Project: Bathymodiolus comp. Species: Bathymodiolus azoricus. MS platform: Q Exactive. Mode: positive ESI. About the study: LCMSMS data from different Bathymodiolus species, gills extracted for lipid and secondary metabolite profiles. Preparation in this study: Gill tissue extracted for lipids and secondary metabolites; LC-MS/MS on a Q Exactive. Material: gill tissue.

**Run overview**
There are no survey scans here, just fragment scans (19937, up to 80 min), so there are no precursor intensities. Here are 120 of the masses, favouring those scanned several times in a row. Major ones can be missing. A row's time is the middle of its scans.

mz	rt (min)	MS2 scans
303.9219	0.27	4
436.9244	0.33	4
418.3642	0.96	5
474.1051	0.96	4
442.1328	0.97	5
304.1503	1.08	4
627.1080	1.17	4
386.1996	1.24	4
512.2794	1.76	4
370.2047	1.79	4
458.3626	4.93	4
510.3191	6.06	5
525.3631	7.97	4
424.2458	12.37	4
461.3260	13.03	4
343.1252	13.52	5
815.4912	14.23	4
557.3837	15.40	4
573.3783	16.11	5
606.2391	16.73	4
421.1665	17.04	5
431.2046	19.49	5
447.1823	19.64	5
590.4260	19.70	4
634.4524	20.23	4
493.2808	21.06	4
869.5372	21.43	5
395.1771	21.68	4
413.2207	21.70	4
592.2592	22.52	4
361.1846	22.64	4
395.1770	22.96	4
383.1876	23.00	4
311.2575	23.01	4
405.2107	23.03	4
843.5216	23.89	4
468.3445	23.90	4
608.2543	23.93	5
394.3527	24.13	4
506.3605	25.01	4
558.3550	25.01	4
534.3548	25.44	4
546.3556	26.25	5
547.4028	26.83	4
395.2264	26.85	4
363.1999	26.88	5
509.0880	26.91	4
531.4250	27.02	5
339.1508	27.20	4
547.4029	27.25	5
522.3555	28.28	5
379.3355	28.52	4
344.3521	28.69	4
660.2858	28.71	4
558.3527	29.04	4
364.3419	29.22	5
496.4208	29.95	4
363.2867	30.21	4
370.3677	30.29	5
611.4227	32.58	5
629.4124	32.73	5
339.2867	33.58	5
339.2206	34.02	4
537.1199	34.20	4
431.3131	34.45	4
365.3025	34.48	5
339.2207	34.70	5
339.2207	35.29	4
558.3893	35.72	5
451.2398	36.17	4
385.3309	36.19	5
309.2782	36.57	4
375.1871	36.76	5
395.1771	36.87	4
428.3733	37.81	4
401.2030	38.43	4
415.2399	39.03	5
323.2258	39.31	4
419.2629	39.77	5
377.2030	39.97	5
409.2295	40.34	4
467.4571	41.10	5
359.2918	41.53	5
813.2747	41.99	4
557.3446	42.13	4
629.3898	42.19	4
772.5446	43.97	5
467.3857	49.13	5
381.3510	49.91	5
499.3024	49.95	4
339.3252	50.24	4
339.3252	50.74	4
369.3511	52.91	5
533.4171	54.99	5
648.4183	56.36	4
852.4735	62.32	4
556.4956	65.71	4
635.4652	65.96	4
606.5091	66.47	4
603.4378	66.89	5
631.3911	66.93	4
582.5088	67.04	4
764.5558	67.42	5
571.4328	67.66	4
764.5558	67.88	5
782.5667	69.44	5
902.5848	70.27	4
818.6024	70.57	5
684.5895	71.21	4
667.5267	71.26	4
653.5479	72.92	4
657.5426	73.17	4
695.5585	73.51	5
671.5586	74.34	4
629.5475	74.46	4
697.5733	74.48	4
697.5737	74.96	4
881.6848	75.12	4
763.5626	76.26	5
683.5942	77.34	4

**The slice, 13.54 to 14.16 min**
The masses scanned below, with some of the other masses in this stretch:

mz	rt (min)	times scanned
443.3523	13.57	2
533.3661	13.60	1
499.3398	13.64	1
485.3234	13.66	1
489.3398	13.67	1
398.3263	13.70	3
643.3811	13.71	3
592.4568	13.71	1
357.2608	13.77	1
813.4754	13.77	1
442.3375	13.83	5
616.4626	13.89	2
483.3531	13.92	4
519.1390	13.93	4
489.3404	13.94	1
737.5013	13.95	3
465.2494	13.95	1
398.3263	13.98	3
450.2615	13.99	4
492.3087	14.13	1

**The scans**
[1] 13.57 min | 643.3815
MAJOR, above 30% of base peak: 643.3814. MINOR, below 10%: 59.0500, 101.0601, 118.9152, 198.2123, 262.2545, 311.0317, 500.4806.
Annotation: Ion formula probably C35H56NaO9+.

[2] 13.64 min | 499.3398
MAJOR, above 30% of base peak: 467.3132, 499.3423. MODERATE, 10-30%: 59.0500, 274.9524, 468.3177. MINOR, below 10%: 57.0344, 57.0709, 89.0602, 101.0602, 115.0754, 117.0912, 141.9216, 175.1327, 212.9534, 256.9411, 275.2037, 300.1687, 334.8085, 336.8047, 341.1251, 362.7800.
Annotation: Likely formula C29H48O5 ([M+Na]+, ion C29H48NaO5+).
Peak assignments:
- 499.3423 C29H48NaO5+ (precursor)
- 467.3132 C28H44NaO4+ (CH4O lost)
- 117.0912 C6H13O2+
- 101.0602 C5H9O2+
- 59.0500 C3H7O+

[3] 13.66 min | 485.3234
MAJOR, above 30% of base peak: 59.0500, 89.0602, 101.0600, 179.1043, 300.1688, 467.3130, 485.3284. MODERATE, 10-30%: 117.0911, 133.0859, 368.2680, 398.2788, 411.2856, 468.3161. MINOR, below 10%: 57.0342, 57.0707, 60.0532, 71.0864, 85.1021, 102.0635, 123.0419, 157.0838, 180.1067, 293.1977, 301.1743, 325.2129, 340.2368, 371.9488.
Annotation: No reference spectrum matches. No confident formula. By mass alone: 133.0859 C6H13O3+, 117.0911 C6H13O2+, 101.0600 C5H9O2+, 89.0602 C4H9O2+.

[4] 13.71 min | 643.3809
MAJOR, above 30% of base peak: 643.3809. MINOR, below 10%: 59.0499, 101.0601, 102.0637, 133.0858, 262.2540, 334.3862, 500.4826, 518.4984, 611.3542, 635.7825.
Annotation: Ion formula probably C35H56NaO9+.

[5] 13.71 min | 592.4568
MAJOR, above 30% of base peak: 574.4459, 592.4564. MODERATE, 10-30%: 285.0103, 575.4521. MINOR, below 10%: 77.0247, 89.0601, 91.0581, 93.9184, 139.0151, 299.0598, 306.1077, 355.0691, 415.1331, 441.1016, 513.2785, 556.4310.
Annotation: Ion formula probably C35H62NO6+.

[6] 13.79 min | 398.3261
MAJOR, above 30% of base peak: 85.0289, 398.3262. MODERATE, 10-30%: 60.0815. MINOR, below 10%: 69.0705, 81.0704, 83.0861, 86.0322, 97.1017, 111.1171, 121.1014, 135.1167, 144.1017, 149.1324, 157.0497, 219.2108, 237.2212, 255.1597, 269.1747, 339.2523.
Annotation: Fragments are those of a acylcarnitine. Mass fits CAR 16:1, C23H43NO4, as [M+H]+. Double-bond position and branching are not determined.
Peak assignments:
- 398.3262 C23H44NO4+ (precursor)
- 85.0289 C4H5O2+
- 60.0815 C3H10N+

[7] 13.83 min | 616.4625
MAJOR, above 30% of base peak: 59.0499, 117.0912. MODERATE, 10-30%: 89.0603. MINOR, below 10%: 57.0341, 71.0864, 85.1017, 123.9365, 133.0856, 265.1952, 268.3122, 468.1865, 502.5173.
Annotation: PPG (10), CC(O)COC(C)COC(C)COC(C)COC(C)COC(C)COC(C)COC(C)COC(C)COC(C)CO or a close isomer (C30H62O11, [M+NH4]+). Class: Organooxygen compounds.
Peak assignments:
- 265.1952 C20H25+
- 133.0856 C6H13O3+
- 117.0912 C6H13O2+
- 89.0603 C4H9O2+
- 85.1017 C6H13+
- 71.0864 C5H11+
- 59.0499 C3H7O+
- 57.0341 C3H5O+
Chance of each structure for C30H62O11 [M+NH4]+:
- 0.34 PPG (10), CC(O)COC(C)COC(C)COC(C)COC(C)COC(C)COC(C)COC(C)COC(C)COC(C)CO
- 0.66 something else

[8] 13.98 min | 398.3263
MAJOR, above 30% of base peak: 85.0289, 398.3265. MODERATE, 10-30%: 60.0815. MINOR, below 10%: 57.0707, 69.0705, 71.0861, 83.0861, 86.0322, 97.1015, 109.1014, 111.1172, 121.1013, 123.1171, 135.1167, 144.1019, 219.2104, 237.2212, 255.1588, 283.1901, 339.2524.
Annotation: Fragments are those of a acylcarnitine. Mass fits CAR 16:1, C23H43NO4, as [M+H]+. The chain is known only by its carbons and double bonds.
Peak assignments:
- 398.3265 C23H44NO4+ (precursor)
- 85.0289 C4H5O2+
- 60.0815 C3H10N+

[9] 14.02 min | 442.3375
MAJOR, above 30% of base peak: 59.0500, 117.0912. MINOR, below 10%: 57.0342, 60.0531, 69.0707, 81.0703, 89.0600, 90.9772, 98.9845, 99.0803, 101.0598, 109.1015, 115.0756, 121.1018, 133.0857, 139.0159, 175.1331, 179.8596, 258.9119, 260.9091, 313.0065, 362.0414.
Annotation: PPG (7), CC(O)COC(C)COC(C)COC(C)COC(C)COC(C)COC(C)CO or a close isomer (C21H44O8, [M+NH4]+). Class: Organooxygen compounds.
Peak assignments:
- 117.0912 C6H13O2+
- 59.0500 C3H7O+
- 57.0342 C3H5O+
Chance of each structure for C21H44O8 [M+NH4]+:
- 0.34 PPG (7), CC(O)COC(C)COC(C)COC(C)COC(C)COC(C)COC(C)CO
- 0.06 CC(O)COCC(C)OCC(C)OCC(C)OCC(C)OCC(C)OCC(C)O
- 0.60 something else

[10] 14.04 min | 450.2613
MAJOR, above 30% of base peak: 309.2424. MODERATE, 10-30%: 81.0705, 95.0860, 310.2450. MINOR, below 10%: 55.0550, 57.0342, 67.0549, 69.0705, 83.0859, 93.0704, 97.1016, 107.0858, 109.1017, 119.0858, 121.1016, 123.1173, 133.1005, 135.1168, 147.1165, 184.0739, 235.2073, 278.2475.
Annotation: Level 3: LPE 16:2 | C21H40NO7P | [M+H]+.
Peak assignments:
- 309.2424 C19H33O3+
- 109.1017 C8H13+
- 95.0860 C7H11+
- 81.0705 C6H9+
- 69.0705 C5H9+
- 67.0549 C5H7+
- 57.0342 C3H5O+

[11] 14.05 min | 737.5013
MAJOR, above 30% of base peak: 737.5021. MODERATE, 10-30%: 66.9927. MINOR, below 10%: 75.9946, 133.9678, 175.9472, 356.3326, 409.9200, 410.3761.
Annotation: The ion is C36H74NaO13+. Another ion of the same compound would help confirm this.

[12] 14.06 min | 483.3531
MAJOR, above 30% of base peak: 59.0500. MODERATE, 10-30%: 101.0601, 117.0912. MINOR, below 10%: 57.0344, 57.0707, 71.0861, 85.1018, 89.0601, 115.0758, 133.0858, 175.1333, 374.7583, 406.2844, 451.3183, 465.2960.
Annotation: [M+H]+ of C24H50O9; best candidate, uncertain: PPG (8), CC(O)COC(C)COC(C)COC(C)COC(C)COC(C)COC(C)COC(C)CO. Class: Organooxygen compounds.
Peak assignments:
- 133.0858 C6H13O3+
- 117.0912 C6H13O2+
- 101.0601 C5H9O2+
- 89.0601 C4H9O2+
- 59.0500 C3H7O+
- 57.0344 C3H5O+
Chance of each structure for C24H50O9 [M+H]+:
- 0.58 PPG (8), CC(O)COC(C)COC(C)COC(C)COC(C)COC(C)COC(C)COC(C)CO
- 0.42 something else

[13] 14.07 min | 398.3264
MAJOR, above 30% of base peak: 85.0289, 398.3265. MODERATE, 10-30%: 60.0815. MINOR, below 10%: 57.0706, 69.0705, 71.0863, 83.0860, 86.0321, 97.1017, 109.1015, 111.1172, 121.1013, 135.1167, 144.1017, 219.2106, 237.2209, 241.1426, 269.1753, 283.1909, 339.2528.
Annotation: Lipid: CAR 16:1 (C23H43NO4, [M+H]+).
Peak assignments:
- 398.3265 C23H44NO4+ (precursor)
- 339.2528 C20H35O4+ (C3H9N lost)
- 85.0289 C4H5O2+
- 60.0815 C3H10N+

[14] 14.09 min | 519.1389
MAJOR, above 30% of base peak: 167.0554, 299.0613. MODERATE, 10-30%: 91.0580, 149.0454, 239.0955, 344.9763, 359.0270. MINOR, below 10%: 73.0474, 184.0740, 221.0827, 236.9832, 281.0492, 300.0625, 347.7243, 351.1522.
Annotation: Reads as siloxane background ion.

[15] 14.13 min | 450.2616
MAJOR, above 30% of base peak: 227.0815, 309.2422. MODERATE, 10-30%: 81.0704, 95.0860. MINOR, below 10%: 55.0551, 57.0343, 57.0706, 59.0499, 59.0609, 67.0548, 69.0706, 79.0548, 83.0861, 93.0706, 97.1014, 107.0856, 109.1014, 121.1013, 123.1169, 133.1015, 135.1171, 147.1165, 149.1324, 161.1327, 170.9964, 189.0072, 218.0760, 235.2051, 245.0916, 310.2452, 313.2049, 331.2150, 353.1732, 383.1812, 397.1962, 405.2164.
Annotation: Level 3: LPE 16:2 | C21H40NO7P | [M+H]+. The chain is known only by its carbons and double bonds.
Peak assignments:
- 353.1732 C15H30O7P+ (C6H11N lost)
- 309.2422 C19H33O3+
- 135.1171 C10H15+
- 123.1169 C9H15+
- 109.1014 C8H13+
- 95.0860 C7H11+
- 83.0861 C6H11+
- 81.0704 C6H9+
- 69.0706 C5H9+
- 67.0548 C5H7+
- 57.0343 C3H5O+

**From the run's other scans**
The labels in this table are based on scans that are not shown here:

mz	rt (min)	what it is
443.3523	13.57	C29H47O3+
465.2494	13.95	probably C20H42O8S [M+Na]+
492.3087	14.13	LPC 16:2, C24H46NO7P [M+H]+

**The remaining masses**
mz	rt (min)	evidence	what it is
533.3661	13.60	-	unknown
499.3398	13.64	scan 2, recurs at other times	probably C29H48O5 [M+Na]+ (perhaps background, or a peak's tail)
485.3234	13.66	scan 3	unknown
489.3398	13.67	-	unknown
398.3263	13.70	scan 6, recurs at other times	CAR 16:1, C23H43NO4 [M+H]+ (perhaps background, or a peak's tail)
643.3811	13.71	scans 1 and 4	tentatively C35H56NaO9+
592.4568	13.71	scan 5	tentatively C35H62NO6+
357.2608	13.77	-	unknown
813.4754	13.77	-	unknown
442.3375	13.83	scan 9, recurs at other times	PPG (7) or an isomer, C21H44O8 [M+NH4]+, usually a lab contaminant (perhaps background, or a peak's tail)
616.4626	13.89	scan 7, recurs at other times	PPG (10) or an isomer, C30H62O11 [M+NH4]+, usually a lab contaminant (perhaps background, or a peak's tail)
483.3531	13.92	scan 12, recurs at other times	tentatively PPG (8), C24H50O9 [M+H]+, usually a lab contaminant (perhaps background, or a peak's tail)
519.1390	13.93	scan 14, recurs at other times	probably a siloxane background ion (perhaps background, or a peak's tail)
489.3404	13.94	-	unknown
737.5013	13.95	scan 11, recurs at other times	probably C36H74NaO13+ (perhaps background, or a peak's tail)
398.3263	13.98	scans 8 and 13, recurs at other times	CAR 16:1, C23H43NO4 [M+H]+ (perhaps background, or a peak's tail)
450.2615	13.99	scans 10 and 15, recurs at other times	LPE 16:2, C21H40NO7P [M+H]+ (perhaps background, or a peak's tail)